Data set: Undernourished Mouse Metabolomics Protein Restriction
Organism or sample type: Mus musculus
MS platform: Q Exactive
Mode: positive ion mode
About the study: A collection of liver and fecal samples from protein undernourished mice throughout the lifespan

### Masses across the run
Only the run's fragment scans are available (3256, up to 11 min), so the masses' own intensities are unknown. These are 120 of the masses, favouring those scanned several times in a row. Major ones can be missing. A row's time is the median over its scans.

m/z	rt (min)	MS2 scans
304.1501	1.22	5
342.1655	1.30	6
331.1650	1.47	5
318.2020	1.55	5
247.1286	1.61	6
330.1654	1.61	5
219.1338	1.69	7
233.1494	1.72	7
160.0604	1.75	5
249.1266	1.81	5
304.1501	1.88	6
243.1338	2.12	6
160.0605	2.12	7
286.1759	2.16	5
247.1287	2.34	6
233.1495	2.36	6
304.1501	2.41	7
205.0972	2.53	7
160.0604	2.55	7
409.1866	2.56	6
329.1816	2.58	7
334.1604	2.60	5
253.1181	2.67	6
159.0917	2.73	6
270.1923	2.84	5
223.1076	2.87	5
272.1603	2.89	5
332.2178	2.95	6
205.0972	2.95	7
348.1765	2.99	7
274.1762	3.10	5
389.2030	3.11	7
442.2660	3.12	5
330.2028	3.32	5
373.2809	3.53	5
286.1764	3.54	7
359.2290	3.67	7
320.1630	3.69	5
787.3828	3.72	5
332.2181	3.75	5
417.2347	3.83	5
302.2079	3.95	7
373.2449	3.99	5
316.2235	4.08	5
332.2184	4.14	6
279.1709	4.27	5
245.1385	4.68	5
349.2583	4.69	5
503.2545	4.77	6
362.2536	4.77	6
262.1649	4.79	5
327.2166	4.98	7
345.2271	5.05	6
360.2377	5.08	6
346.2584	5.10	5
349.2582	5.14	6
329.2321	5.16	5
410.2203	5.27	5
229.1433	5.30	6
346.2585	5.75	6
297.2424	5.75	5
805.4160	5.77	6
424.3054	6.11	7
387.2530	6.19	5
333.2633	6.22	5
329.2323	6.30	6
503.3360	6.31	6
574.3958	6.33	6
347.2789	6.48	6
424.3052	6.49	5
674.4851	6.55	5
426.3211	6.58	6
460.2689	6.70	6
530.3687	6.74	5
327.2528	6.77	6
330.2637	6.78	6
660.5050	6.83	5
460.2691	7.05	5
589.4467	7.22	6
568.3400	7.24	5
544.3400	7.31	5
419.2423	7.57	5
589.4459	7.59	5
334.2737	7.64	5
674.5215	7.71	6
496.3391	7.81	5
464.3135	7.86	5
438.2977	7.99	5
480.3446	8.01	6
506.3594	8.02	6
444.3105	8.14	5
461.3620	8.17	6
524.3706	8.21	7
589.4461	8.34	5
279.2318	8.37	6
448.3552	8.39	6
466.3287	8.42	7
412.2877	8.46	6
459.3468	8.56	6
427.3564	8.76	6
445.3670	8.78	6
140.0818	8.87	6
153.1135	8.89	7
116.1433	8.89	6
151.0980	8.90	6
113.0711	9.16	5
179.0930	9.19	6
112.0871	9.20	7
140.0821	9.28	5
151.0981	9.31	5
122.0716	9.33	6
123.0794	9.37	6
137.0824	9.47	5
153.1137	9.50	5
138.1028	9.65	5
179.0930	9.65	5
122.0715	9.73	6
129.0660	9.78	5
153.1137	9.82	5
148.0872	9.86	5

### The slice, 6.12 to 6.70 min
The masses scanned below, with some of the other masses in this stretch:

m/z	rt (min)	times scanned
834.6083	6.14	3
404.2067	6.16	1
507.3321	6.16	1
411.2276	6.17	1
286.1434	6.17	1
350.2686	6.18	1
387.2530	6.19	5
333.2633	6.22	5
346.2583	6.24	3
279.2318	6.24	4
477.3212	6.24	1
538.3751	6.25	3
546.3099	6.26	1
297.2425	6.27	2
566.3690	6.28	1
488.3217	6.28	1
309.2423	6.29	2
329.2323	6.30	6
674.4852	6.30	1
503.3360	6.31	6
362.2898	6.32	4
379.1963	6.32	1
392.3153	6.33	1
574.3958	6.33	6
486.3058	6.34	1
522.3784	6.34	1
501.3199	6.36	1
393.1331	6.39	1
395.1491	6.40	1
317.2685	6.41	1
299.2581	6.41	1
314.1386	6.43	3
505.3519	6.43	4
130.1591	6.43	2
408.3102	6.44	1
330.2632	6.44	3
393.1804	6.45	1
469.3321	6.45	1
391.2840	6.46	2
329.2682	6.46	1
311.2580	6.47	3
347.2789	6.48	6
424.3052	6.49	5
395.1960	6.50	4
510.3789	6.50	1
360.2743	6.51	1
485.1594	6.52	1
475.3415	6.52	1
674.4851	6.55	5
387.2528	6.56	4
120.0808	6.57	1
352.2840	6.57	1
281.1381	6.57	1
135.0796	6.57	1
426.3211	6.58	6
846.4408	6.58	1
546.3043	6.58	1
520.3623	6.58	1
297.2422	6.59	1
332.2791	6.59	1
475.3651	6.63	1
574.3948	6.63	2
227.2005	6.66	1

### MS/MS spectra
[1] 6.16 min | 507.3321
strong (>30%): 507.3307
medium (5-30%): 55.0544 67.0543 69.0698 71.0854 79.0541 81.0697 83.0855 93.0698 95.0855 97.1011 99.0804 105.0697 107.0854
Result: Ranked ion formulas (unconfirmed): C29H47O7+, score 0.78. Top candidate: [M+H]+ of C29H46O7. Assuming C29H47O7+: peaks explained: 107.0854 C8H11+, 105.0697 C8H9+, 99.0804 C6H11O+, 97.1011 C7H13+, 95.0855 C7H11+, 93.0698 C7H9+, 83.0855 C6H11+, 81.0697 C6H9+, 79.0541 C6H7+, 71.0854 C5H11+, 69.0698 C5H9+, 67.0543 C5H7+, 55.0544 C4H7+.

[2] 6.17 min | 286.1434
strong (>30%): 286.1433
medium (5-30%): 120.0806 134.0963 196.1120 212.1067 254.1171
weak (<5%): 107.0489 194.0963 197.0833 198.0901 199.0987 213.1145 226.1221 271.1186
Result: The ion is C17H20NO3+. Estimated probability 0.98.
Assigned peaks: m/z 286.1433 C17H20NO3+ (precursor); m/z 254.1171 C16H16NO2+ (loss of CH4O); m/z 226.1221 C15H16NO+ (loss of C2H4O2); m/z 213.1145 C14H15NO+•; m/z 212.1067 C14H14NO+ (loss of C3H6O2); m/z 199.0987 C13H13NO+•; m/z 198.0901 C13H12NO+ (loss of C4H8O2); m/z 197.0833 C13H11NO+•; m/z 196.1120 C14H14N+ (loss of C3H6O3); m/z 194.0963 C14H12N+ (loss of C3H8O3); m/z 134.0963 C9H12N+ (loss of C8H8O3); m/z 120.0806 C8H10N+ (loss of C9H10O3); m/z 107.0489 C7H7O+ (loss of C10H13NO2)

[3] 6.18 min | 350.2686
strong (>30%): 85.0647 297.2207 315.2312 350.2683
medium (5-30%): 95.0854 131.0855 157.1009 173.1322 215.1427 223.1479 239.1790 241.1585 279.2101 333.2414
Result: The ion is C21H36NO3+. Estimated probability 0.99.
Assigned peaks: m/z 350.2683 C21H36NO3+ (precursor); m/z 333.2414 C21H33O3+ (loss of NH3); m/z 315.2312 C21H31O2+ (loss of H2O + NH3); m/z 297.2207 C21H29O+ (loss of 2 H2O + NH3); m/z 279.2101 C21H27+; m/z 239.1790 C18H23+; m/z 173.1322 C13H17+ (loss of C8H19NO3); m/z 157.1009 C12H13+; m/z 131.0855 C10H11+; m/z 95.0854 C7H11+; m/z 85.0647 C5H9O+

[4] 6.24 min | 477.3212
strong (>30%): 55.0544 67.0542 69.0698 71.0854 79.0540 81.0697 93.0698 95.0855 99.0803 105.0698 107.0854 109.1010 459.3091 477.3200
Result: By mass alone: 109.1010 C8H13+, 107.0854 C8H11+, 105.0698 C8H9+, 99.0803 C6H11O+, 95.0855 C7H11+, 93.0698 C7H9+, 81.0697 C6H9+, 79.0540 C6H7+, 71.0854 C5H11+, 69.0698 C5H9+, 67.0542 C5H7+, 55.0544 C4H7+.

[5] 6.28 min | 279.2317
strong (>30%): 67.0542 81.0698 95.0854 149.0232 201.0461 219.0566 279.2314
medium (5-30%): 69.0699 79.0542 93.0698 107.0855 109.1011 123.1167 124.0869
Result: The ion is C18H31O2+. Estimated probability 0.99. Class: Fatty Acyls.
Assigned peaks: m/z 279.2314 C18H31O2+ (precursor); m/z 123.1167 C9H15+ (loss of C9H16O2); m/z 109.1011 C8H13+ (loss of C10H18O2); m/z 107.0855 C8H11+ (loss of C10H20O2); m/z 95.0854 C7H11+ (loss of C11H20O2); m/z 93.0698 C7H9+ (loss of C11H22O2); m/z 81.0698 C6H9+ (loss of C12H22O2); m/z 79.0542 C6H7+; m/z 69.0699 C5H9+; m/z 67.0542 C5H7+

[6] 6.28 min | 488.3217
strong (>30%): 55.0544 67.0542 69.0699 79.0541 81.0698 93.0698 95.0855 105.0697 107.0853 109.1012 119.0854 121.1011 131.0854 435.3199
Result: Ranked ion formulas (unconfirmed): C25H46NO8+, score 0.86. Assuming C25H46NO8+: fragments: 131.0854 C10H11+, 121.1011 C9H13+, 119.0854 C9H11+, 109.1012 C8H13+, 107.0853 C8H11+, 105.0697 C8H9+, 95.0855 C7H11+, 93.0698 C7H9+, 81.0698 C6H9+, 79.0541 C6H7+, 69.0699 C5H9+, 67.0542 C5H7+, 55.0544 C4H7+.

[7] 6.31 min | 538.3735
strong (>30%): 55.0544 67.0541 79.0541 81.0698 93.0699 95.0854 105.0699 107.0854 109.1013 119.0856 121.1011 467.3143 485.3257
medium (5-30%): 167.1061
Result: The ion is C30H52NO7+. This ion alone may not settle the call. Estimated probability 0.98.
Assigned peaks: m/z 485.3257 C30H45O5+ (loss of 2 H2O + NH3); m/z 467.3143 C30H43O4+; m/z 167.1061 C10H15O2+; m/z 121.1011 C9H13+; m/z 119.0856 C9H11+; m/z 109.1013 C8H13+; m/z 107.0854 C8H11+; m/z 105.0699 C8H9+; m/z 95.0854 C7H11+; m/z 93.0699 C7H9+; m/z 81.0698 C6H9+; m/z 79.0541 C6H7+; m/z 67.0541 C5H7+; m/z 55.0544 C4H7+

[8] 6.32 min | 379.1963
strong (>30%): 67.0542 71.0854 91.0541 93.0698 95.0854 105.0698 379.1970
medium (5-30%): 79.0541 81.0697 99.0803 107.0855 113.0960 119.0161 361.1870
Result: Ion C17H31O9+; neutral C17H30O9, RDBE 3; structure open.
Assigned peaks: m/z 379.1970 C17H31O9+ (precursor); m/z 113.0960 C7H13O+; m/z 107.0855 C8H11+; m/z 105.0698 C8H9+; m/z 99.0803 C6H11O+; m/z 95.0854 C7H11+; m/z 93.0698 C7H9+; m/z 91.0541 C7H7+; m/z 81.0697 C6H9+; m/z 79.0541 C6H7+; m/z 71.0854 C5H11+; m/z 67.0542 C5H7+

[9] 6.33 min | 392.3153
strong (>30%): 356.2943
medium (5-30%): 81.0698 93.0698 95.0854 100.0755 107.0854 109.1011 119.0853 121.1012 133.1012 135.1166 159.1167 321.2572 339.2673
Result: The ion is C24H42NO3+. Estimated probability 0.93. Class: Steroids and steroid derivatives.
Assigned peaks: m/z 356.2943 C24H38NO+ (loss of 2 H2O); m/z 339.2673 C24H35O+ (loss of 2 H2O + NH3); m/z 321.2572 C24H33+; m/z 159.1167 C12H15+; m/z 135.1166 C10H15+; m/z 133.1012 C10H13+; m/z 121.1012 C9H13+; m/z 119.0853 C9H11+; m/z 109.1011 C8H13+; m/z 107.0854 C8H11+; m/z 100.0755 C5H10NO+; m/z 95.0854 C7H11+; m/z 93.0698 C7H9+; m/z 81.0698 C6H9+

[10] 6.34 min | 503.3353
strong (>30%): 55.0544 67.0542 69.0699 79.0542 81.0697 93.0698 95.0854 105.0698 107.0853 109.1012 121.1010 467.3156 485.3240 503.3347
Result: The ion is C30H47O6+. Estimated probability 0.99.
Assigned peaks: m/z 503.3347 C30H47O6+ (precursor); m/z 485.3240 C30H45O5+ (loss of H2O); m/z 467.3156 C30H43O4+ (loss of 2 H2O); m/z 121.1010 C9H13+; m/z 109.1012 C8H13+; m/z 107.0853 C8H11+; m/z 105.0698 C8H9+; m/z 95.0854 C7H11+; m/z 93.0698 C7H9+; m/z 81.0697 C6H9+; m/z 79.0542 C6H7+; m/z 69.0699 C5H9+; m/z 67.0542 C5H7+; m/z 55.0544 C4H7+

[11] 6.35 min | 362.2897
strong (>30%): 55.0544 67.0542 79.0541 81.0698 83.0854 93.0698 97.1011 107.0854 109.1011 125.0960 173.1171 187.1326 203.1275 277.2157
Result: C19H40NO5+; most likely C19H36O5 as [M+NH4]+. No structure assigned. Estimated probability 0.99. Class: Fatty Acyls.
Assigned peaks: m/z 277.2157 C18H29O2+; m/z 203.1275 C10H19O4+ (loss of C9H21NO); m/z 187.1326 C10H19O3+ (loss of C9H21NO2); m/z 173.1171 C9H17O3+ (loss of C10H23NO2); m/z 125.0960 C8H13O+; m/z 109.1011 C8H13+; m/z 107.0854 C8H11+; m/z 97.1011 C7H13+; m/z 93.0698 C7H9+; m/z 83.0854 C6H11+; m/z 81.0698 C6H9+; m/z 79.0541 C6H7+; m/z 67.0542 C5H7+; m/z 55.0544 C4H7+

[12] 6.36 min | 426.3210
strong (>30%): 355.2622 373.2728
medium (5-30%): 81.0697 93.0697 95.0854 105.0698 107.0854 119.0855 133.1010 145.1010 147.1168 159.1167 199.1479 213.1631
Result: cholic acid, C24H40O5, [M+NH4]+, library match (level 2). SMILES CC(CCC(=O)O)C1CCC2C3C(O)CC4CC(O)CCC4(C)C3CC(O)C12C.
Assigned peaks: m/z 373.2728 C24H37O3+ (loss of 2 H2O + NH3); m/z 355.2622 C24H35O2+; m/z 213.1631 C16H21+; m/z 199.1479 C15H19+; m/z 159.1167 C12H15+; m/z 147.1168 C11H15+; m/z 145.1010 C11H13+; m/z 133.1010 C10H13+; m/z 119.0855 C9H11+; m/z 107.0854 C8H11+; m/z 105.0698 C8H9+; m/z 95.0854 C7H11+; m/z 93.0697 C7H9+; m/z 81.0697 C6H9+

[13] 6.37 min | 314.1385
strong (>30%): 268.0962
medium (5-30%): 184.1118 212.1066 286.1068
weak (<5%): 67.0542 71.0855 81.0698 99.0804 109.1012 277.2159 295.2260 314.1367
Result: [M+H]+ of C18H19NO4; best candidate, uncertain: Coumarin 314, CCOC(=O)c1cc2cc3c4c(c2oc1=O)CCCN4CCC3. Estimated probability 0.52.
Assigned peaks: m/z 314.1367 C18H20NO4+ (precursor); m/z 286.1068 C16H16NO4+ (loss of C2H4); m/z 268.0962 C16H14NO3+ (loss of C2H6O); m/z 212.1066 C14H14NO+ (loss of C4H6O3); m/z 184.1118 C13H14N+ (loss of C5H6O4)
Candidates for C18H19NO4 [M+H]+, with the chance of each: 0.52 Coumarin 314, CCOC(=O)c1cc2cc3c4c(c2oc1=O)CCCN4CCC3; 0.48 not listed

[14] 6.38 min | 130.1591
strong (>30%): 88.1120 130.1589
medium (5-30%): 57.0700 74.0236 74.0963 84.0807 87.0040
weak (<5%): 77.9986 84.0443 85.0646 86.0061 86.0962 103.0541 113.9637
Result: The ion is C8H20N+. Estimated probability 1.00. Class: Organonitrogen compounds.
Assigned peaks: m/z 130.1589 C8H20N+ (precursor); m/z 88.1120 C5H14N+ (loss of C3H6); m/z 86.0962 C5H12N+ (loss of C3H8); m/z 74.0963 C4H12N+ (loss of C4H8); m/z 57.0700 C4H9+ (loss of C4H11N)

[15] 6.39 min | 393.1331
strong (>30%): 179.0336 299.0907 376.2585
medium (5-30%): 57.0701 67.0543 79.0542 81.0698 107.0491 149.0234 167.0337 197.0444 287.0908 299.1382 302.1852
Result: C23H21O6+; most likely C23H20O6 as [M+H]+. No structure assigned. Estimated probability 0.96. Class: Diarylheptanoids.
Assigned peaks: m/z 299.0907 C17H15O5+ (loss of C6H6O); m/z 287.0908 C16H15O5+ (loss of C7H6O); m/z 197.0444 C9H9O5+ (loss of C14H12O); m/z 179.0336 C9H7O4+; m/z 167.0337 C8H7O4+; m/z 149.0234 C8H5O3+; m/z 107.0491 C7H7O+; m/z 81.0698 C6H9+; m/z 79.0542 C6H7+; m/z 67.0543 C5H7+; m/z 57.0701 C4H9+
Candidates for C23H20O6 [M+H]+, with the chance of each: 0.18 COc1cc(O)c(Cc2ccccc2O)c(O)c1C(=O)C=Cc1ccc(O)cc1; 0.08 Methylphelligrin B, COc1cc(O)c2c(c1Cc1ccccc1O)OC(c1ccc(O)cc1)CC2=O; 0.04 COc1cc(O)c(Cc2ccccc2O)c2c1C(=O)CC(c1ccc(O)cc1)O2 (in silico); 0.70 not listed

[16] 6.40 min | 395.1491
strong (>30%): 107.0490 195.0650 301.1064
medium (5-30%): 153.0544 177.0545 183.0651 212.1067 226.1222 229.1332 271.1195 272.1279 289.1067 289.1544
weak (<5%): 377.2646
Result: [M+H]+ of C23H22O6; best candidate, uncertain: COc1cc(O)c(Cc2ccccc2O)c(O)c1C(=O)CCc1ccc(O)cc1. Estimated probability 0.58. Class: Diarylheptanoids.
Assigned peaks: m/z 301.1064 C17H17O5+ (loss of C6H6O); m/z 289.1067 C16H17O5+ (loss of C7H6O); m/z 195.0650 C10H11O4+; m/z 183.0651 C9H11O4+; m/z 177.0545 C10H9O3+; m/z 153.0544 C8H9O3+; m/z 107.0490 C7H7O+
Candidates for C23H22O6 [M+H]+, with the chance of each: 0.58 COc1cc(O)c(Cc2ccccc2O)c(O)c1C(=O)CCc1ccc(O)cc1; 0.42 not listed

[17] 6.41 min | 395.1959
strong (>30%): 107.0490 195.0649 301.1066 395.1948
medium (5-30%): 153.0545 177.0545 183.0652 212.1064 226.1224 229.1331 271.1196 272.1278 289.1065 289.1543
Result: Best ion formula, uncertain: C23H27N2O4+. A better scan would help confirm this. Estimated probability 0.88.
Assigned peaks: m/z 395.1948 C23H27N2O4+ (precursor); m/z 289.1543 C16H21N2O3+ (loss of C7H6O); m/z 272.1278 C16H18NO3+ (loss of C7H9NO); m/z 271.1196 C16H17NO3+•; m/z 229.1331 C14H17N2O+ (loss of C9H10O3); m/z 226.1224 C15H16NO+ (loss of C8H11NO3); m/z 212.1064 C14H14NO+ (loss of C9H13NO3); m/z 195.0649 C10H11O4+; m/z 183.0652 C9H11O4+; m/z 177.0545 C10H9O3+; m/z 153.0545 C8H9O3+; m/z 107.0490 C7H7O+

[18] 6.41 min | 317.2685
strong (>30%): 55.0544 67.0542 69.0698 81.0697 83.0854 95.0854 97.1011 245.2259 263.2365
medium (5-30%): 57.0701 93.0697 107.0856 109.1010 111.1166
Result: [M+H]+ of C18H36O4. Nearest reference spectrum 9,10-Dihydroxystearic acid, CCCCCCCCC(O)C(O)CCCCCCCC(=O)O; the fit is partial, so an isomer is as likely. In shorthand, FA 18:0;O2. Chain, branch and double-bond positions are not determined. Belongs to Lipids and lipid-like molecules / Fatty Acyls.
Assigned peaks: m/z 263.2365 C18H31O+ (loss of 3 H2O); m/z 109.1010 C8H13+; m/z 97.1011 C7H13+; m/z 95.0854 C7H11+; m/z 83.0854 C6H11+; m/z 81.0697 C6H9+; m/z 69.0698 C5H9+; m/z 67.0542 C5H7+; m/z 57.0701 C4H9+; m/z 55.0544 C4H7+

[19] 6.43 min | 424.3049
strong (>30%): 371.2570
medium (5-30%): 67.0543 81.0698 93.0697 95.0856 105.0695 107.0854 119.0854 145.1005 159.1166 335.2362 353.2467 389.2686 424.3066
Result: [M+NH4]+ of 3-Dehydrocholic acid (C24H38O5); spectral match. CC(CCC(=O)O)C1CCC2C3C(O)CC4CC(=O)CCC4(C)C3CC(O)C12C.
Assigned peaks: m/z 424.3066 C24H42NO5+ (precursor); m/z 371.2570 C24H35O3+ (loss of 2 H2O + NH3); m/z 353.2467 C24H33O2+; m/z 335.2362 C24H31O+; m/z 159.1166 C12H15+; m/z 145.1005 C11H13+; m/z 119.0854 C9H11+; m/z 107.0854 C8H11+; m/z 105.0695 C8H9+; m/z 95.0856 C7H11+; m/z 93.0697 C7H9+; m/z 81.0698 C6H9+; m/z 67.0543 C5H7+

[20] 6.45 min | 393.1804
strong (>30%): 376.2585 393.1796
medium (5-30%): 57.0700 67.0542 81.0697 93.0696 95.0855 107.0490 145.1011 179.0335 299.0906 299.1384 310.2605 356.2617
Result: By mass alone: 145.1011 C11H13+, 107.0490 C7H7O+, 95.0855 C7H11+, 93.0696 C7H9+, 81.0697 C6H9+, 67.0542 C5H7+, 57.0700 C4H9+.

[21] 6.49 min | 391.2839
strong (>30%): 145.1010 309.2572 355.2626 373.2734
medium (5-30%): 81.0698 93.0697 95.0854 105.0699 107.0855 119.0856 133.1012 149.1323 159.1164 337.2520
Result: The ion is C24H39O4+. Estimated probability 1.00. Class: Steroids and steroid derivatives.
Assigned peaks: m/z 373.2734 C24H37O3+ (loss of H2O); m/z 355.2626 C24H35O2+ (loss of 2 H2O); m/z 337.2520 C24H33O+ (loss of 3 H2O); m/z 309.2572 C23H33+; m/z 159.1164 C12H15+; m/z 149.1323 C11H17+; m/z 145.1010 C11H13+; m/z 133.1012 C10H13+; m/z 119.0856 C9H11+; m/z 107.0855 C8H11+; m/z 105.0699 C8H9+; m/z 95.0854 C7H11+; m/z 93.0697 C7H9+; m/z 81.0698 C6H9+

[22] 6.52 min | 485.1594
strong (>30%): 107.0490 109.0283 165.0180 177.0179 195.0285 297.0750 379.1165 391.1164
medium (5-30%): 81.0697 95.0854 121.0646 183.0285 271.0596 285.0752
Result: C29H25O7+; most likely C29H24O7 as [M+H]+. No structure assigned. Estimated probability 0.98. Class: Diarylheptanoids.
Assigned peaks: m/z 391.1164 C23H19O6+ (loss of C6H6O); m/z 379.1165 C22H19O6+ (loss of C7H6O); m/z 297.0750 C17H13O5+ (loss of C12H12O2); m/z 285.0752 C16H13O5+; m/z 271.0596 C15H11O5+; m/z 195.0285 C9H7O5+; m/z 183.0285 C8H7O5+; m/z 177.0179 C9H5O4+; m/z 165.0180 C8H5O4+; m/z 121.0646 C8H9O+; m/z 109.0283 C6H5O2+; m/z 107.0490 C7H7O+; m/z 95.0854 C7H11+; m/z 81.0697 C6H9+

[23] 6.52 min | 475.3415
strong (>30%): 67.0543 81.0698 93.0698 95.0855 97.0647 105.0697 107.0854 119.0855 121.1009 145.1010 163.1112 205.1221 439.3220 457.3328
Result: The ion is C29H47O5+. Estimated probability 0.91.
Assigned peaks: m/z 205.1221 C13H17O2+; m/z 163.1112 C11H15O+; m/z 145.1010 C11H13+; m/z 121.1009 C9H13+; m/z 119.0855 C9H11+; m/z 107.0854 C8H11+; m/z 105.0697 C8H9+; m/z 97.0647 C6H9O+; m/z 95.0855 C7H11+; m/z 93.0698 C7H9+; m/z 81.0698 C6H9+; m/z 67.0543 C5H7+

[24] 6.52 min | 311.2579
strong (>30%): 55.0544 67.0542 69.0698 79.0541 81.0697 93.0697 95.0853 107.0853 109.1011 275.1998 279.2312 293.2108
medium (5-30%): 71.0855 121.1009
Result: The ion is C19H35O3+. Estimated probability 1.00.
Assigned peaks: m/z 279.2312 C18H31O2+ (loss of CH4O); m/z 121.1009 C9H13+ (loss of C10H22O3); m/z 109.1011 C8H13+; m/z 107.0853 C8H11+; m/z 95.0853 C7H11+; m/z 93.0697 C7H9+; m/z 81.0697 C6H9+; m/z 79.0541 C6H7+; m/z 71.0855 C5H11+; m/z 69.0698 C5H9+; m/z 67.0542 C5H7+; m/z 55.0544 C4H7+

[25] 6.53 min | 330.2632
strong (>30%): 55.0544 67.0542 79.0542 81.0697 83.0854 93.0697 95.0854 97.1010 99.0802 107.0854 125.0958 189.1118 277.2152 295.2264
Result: The ion is C18H36NO4+. Estimated probability 1.00.
Assigned peaks: m/z 295.2264 C18H31O3+ (loss of H2O + NH3); m/z 277.2152 C18H29O2+ (loss of 2 H2O + NH3); m/z 189.1118 C9H17O4+ (loss of C9H19N); m/z 125.0958 C8H13O+; m/z 107.0854 C8H11+; m/z 99.0802 C6H11O+; m/z 97.1010 C7H13+; m/z 95.0854 C7H11+; m/z 93.0697 C7H9+; m/z 83.0854 C6H11+; m/z 81.0697 C6H9+; m/z 79.0542 C6H7+; m/z 67.0542 C5H7+; m/z 55.0544 C4H7+

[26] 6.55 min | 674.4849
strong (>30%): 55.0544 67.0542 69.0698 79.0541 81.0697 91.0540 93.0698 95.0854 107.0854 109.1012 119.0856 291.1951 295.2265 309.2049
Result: Best ion formula, uncertain: C36H68NO10+. This ion alone may not settle the call. Estimated probability 0.67.
Assigned peaks: m/z 309.2049 C18H29O4+; m/z 295.2265 C18H31O3+; m/z 291.1951 C18H27O3+; m/z 119.0856 C9H11+; m/z 109.1012 C8H13+; m/z 107.0854 C8H11+; m/z 95.0854 C7H11+; m/z 93.0698 C7H9+; m/z 91.0540 C7H7+; m/z 81.0697 C6H9+; m/z 79.0541 C6H7+; m/z 69.0698 C5H9+; m/z 67.0542 C5H7+; m/z 55.0544 C4H7+

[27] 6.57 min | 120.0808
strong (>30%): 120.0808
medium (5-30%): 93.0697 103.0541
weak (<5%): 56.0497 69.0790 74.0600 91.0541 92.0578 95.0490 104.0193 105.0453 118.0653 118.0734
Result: The ion is C8H10N+. Estimated probability 1.00.
Assigned peaks: m/z 103.0541 C8H7+ (loss of NH3); m/z 93.0697 C7H9+ (loss of HCN); m/z 91.0541 C7H7+ (loss of CH3N)

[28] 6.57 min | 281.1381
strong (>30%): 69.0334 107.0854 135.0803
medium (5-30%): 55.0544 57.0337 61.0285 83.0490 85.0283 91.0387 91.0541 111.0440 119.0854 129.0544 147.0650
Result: The ion is C15H21O5+. Estimated probability 1.00.
Assigned peaks: m/z 147.0650 C6H11O4+ (loss of C9H10O); m/z 135.0803 C9H11O+ (loss of C6H10O4); m/z 129.0544 C6H9O3+ (loss of C9H12O2); m/z 119.0854 C9H11+ (loss of C6H10O5); m/z 111.0440 C6H7O2+ (loss of C9H14O3); m/z 107.0854 C8H11+ (loss of C7H10O5); m/z 91.0541 C7H7+ (loss of C8H14O5); m/z 91.0387 C3H7O3+ (loss of C12H14O2); m/z 85.0283 C4H5O2+ (loss of C11H16O3); m/z 83.0490 C5H7O+ (loss of C10H14O4); m/z 69.0334 C4H5O+; m/z 61.0285 C2H5O2+; m/z 57.0337 C3H5O+; m/z 55.0544 C4H7+
Candidates for C15H22O6 [M+H-H2O]+, with the chance of each: 0.27 Cc1ccc(C2OC(CO)C(O)C(C(O)CO)O2)cc1C; 0.09 Cc1ccc(C2OCC(O)C(C(O)C(O)CO)O2)cc1C; 0.07 Cc1ccc(C2OCC(O)C(C(O)C(O)CO)O2)c(C)c1; 0.57 not listed

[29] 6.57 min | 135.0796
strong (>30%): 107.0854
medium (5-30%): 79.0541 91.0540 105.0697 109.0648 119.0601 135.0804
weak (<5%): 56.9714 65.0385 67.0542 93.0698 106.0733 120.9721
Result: C9H11O+; most likely C9H10O as [M+H]+. No structure assigned. Estimated probability 0.88. Class: Benzene and substituted derivatives.
Assigned peaks: m/z 135.0804 C9H11O+ (precursor); m/z 109.0648 C7H9O+ (loss of C2H2); m/z 107.0854 C8H11+ (loss of CO); m/z 105.0697 C8H9+ (loss of CH2O); m/z 93.0698 C7H9+ (loss of C2H2O); m/z 91.0540 C7H7+ (loss of C2H4O); m/z 79.0541 C6H7+ (loss of C3H4O)
Candidates for C9H10O [M+H]+, with the chance of each: 0.15 3,4-Dimethylbenzaldehyde, Cc1ccc(C=O)cc1C; 0.07 2,4-Dimethylbenzaldehyde, Cc1ccc(C=O)c(C)c1; 0.04 3,5-Dimethylbenzaldehyde, Cc1cc(C)cc(C=O)c1; 0.74 not listed

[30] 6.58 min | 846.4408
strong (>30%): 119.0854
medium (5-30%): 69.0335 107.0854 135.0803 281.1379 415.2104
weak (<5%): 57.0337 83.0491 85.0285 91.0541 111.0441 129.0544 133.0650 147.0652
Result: By mass alone: 135.0803 C9H11O+, 119.0854 C9H11+, 107.0854 C8H11+, 69.0335 C4H5O+.

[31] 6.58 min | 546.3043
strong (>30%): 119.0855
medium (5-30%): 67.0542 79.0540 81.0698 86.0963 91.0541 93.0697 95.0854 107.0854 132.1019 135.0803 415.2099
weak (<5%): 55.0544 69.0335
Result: By mass alone: 135.0803 C9H11O+, 132.1019 C6H14NO2+, 119.0855 C9H11+, 107.0854 C8H11+, 95.0854 C7H11+, 93.0697 C7H9+, 91.0541 C7H7+, 86.0963 C5H12N+, 81.0698 C6H9+, 79.0540 C6H7+, 67.0542 C5H7+. Often a marker: 86.0963 (leucine or isoleucine immonium); isomers are possible. Ranked ion formulas (unconfirmed): C30H44NO8+, score 0.15.

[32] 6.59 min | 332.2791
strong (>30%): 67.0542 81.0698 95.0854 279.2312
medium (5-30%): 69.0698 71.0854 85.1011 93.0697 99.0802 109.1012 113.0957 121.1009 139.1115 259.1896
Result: C18H38NO4+; most likely C18H34O4 as [M+NH4]+. No structure assigned. Estimated probability 0.96.
Assigned peaks: m/z 279.2312 C18H31O2+ (loss of 2 H2O + NH3); m/z 259.1896 C14H27O4+ (loss of C4H11N); m/z 139.1115 C9H15O+; m/z 121.1009 C9H13+; m/z 113.0957 C7H13O+; m/z 109.1012 C8H13+; m/z 99.0802 C6H11O+; m/z 95.0854 C7H11+; m/z 93.0697 C7H9+; m/z 85.1011 C6H13+; m/z 81.0698 C6H9+; m/z 71.0854 C5H11+; m/z 69.0698 C5H9+; m/z 67.0542 C5H7+

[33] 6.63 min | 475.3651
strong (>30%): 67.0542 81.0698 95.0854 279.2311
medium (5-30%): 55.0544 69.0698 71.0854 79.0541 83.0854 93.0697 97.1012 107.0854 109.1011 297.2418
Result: By mass alone: 109.1011 C8H13+, 107.0854 C8H11+, 97.1012 C7H13+, 95.0854 C7H11+, 93.0697 C7H9+, 83.0854 C6H11+, 81.0698 C6H9+, 79.0541 C6H7+, 71.0854 C5H11+, 69.0698 C5H9+, 67.0542 C5H7+, 55.0544 C4H7+. Ranked ion formulas (unconfirmed): C27H47N4O3+, score 0.09.

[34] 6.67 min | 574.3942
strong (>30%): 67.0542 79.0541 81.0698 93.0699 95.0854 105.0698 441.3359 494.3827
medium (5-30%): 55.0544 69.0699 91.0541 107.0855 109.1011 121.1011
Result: Ranked ion formulas (unconfirmed): C30H56NO9+, score 0.80. Assuming C30H56NO9+: fragment formulas: 494.3827 C29H52NO5+, 441.3359 C29H45O3+, 121.1011 C9H13+, 109.1011 C8H13+, 107.0855 C8H11+, 105.0698 C8H9+, 95.0854 C7H11+, 93.0699 C7H9+, 91.0541 C7H7+, 81.0698 C6H9+, 79.0541 C6H7+, 69.0699 C5H9+, 67.0542 C5H7+, 55.0544 C4H7+.

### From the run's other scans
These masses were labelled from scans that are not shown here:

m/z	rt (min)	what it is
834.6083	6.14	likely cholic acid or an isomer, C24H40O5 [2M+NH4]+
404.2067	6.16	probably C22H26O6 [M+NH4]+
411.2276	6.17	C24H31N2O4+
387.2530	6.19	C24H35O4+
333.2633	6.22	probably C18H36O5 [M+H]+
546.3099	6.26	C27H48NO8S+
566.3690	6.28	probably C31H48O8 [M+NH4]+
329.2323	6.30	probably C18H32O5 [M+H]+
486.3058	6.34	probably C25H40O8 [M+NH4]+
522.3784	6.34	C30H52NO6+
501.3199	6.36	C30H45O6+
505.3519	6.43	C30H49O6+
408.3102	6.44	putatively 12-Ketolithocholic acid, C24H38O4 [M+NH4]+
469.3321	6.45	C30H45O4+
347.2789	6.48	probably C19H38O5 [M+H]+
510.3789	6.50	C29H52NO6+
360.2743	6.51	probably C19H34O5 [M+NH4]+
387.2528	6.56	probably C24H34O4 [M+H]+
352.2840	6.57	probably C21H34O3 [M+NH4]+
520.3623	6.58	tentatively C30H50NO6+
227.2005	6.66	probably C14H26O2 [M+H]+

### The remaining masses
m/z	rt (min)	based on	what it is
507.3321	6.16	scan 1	unlabelled
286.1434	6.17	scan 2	C17H20NO3+
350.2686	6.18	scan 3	C21H36NO3+
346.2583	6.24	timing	probably [M+NH4]+ of the molecule that gives 329.2323 (C18H32O5)
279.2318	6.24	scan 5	C18H31O2+
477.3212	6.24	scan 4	unlabelled
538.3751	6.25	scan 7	probably C30H52NO7+
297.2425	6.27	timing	probably [M+H-2H2O]+ of the molecule that gives 333.2633 (C18H36O5)
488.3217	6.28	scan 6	unlabelled
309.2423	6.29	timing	probably [M+H-2H2O]+ of the molecule that gives 362.2898 (C19H36O5)
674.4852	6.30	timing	probably [2M+NH4]+ of the molecule that gives 329.2323 (C18H32O5)
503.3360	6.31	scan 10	C30H47O6+
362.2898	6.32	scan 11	probably C19H36O5 [M+NH4]+
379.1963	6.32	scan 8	C17H31O9+
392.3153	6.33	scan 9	C24H42NO3+
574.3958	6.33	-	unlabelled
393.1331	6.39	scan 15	probably C23H20O6 [M+H]+
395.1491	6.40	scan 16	tentatively COc1cc(O)c(Cc2ccccc2O)c(O)c1C(=O)CCc1ccc(O)cc1, C23H22O6 [M+H]+
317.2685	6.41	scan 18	tentatively 9,10-Dihydroxystearic acid or an isomer, C18H36O4 [M+H]+
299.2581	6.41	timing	probably [M+H-H2O]+ of the molecule that gives 317.2685 (tentatively 9,10-Dihydroxystearic acid or an isomer)
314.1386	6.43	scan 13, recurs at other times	tentatively Coumarin 314, C18H19NO4 [M+H]+, usually a lab contaminant (perhaps background, or a peak's tail)
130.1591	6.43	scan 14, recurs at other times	C8H20N+ (perhaps background, or a peak's tail)
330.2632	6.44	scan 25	C18H36NO4+
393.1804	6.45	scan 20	unlabelled
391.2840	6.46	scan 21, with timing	probably [M+H]+ of the molecule that gives 408.3102 (putatively 12-Ketolithocholic acid)
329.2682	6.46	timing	probably [M+H-H2O]+ of the molecule that gives 347.2789 (C19H38O5)
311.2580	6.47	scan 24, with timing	probably [M+H-2H2O]+ of the molecule that gives 347.2789 (C19H38O5)
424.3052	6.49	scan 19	putatively 3-Dehydrocholic acid, C24H38O5 [M+NH4]+
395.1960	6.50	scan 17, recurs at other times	tentatively C23H27N2O4+ (perhaps background, or a peak's tail)
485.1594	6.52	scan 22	probably C29H24O7 [M+H]+
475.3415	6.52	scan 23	C29H47O5+
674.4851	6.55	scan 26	tentatively C36H68NO10+
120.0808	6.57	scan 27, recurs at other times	C8H10N+ (perhaps background, or a peak's tail)
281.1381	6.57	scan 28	C15H21O5+
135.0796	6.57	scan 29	probably C9H10O [M+H]+
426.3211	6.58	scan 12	putatively cholic acid, C24H40O5 [M+NH4]+
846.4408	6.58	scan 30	unlabelled
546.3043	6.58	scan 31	unlabelled
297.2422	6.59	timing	probably [M+H-H2O]+ of the molecule that gives 332.2791 (C18H34O4)
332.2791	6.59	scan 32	probably C18H34O4 [M+NH4]+
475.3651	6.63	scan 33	unlabelled
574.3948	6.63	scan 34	unlabelled

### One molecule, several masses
- At 6.22 min, 2 masses probably come from one molecule, C18H36O5: 333.2633 [M+H]+ and 297.2425 [M+H-2H2O]+.
- At 6.30 min, 3 masses probably come from one molecule, C18H32O5: 329.2323 [M+H]+, 346.2583 [M+NH4]+ and 674.4852 [2M+NH4]+.
- At 6.32 min, 2 masses probably come from one molecule, C19H36O5: 362.2898 [M+NH4]+ and 309.2423 [M+H-2H2O]+.
- At 6.41 min, 2 masses probably come from one molecule, tentatively 9,10-Dihydroxystearic acid or an isomer (C18H36O4): 317.2685 [M+H]+ and 299.2581 [M+H-H2O]+.
- At 6.44 min, 2 masses probably come from one molecule, putatively 12-Ketolithocholic acid (C24H38O4): 408.3102 [M+NH4]+ and 391.2840 [M+H]+.
- At 6.48 min, 3 masses probably come from one molecule, C19H38O5: 347.2789 [M+H]+, 329.2682 [M+H-H2O]+ and 311.2580 [M+H-2H2O]+.
- At 6.59 min, 2 masses probably come from one molecule, C18H34O4: 332.2791 [M+NH4]+ and 297.2422 [M+H-H2O]+.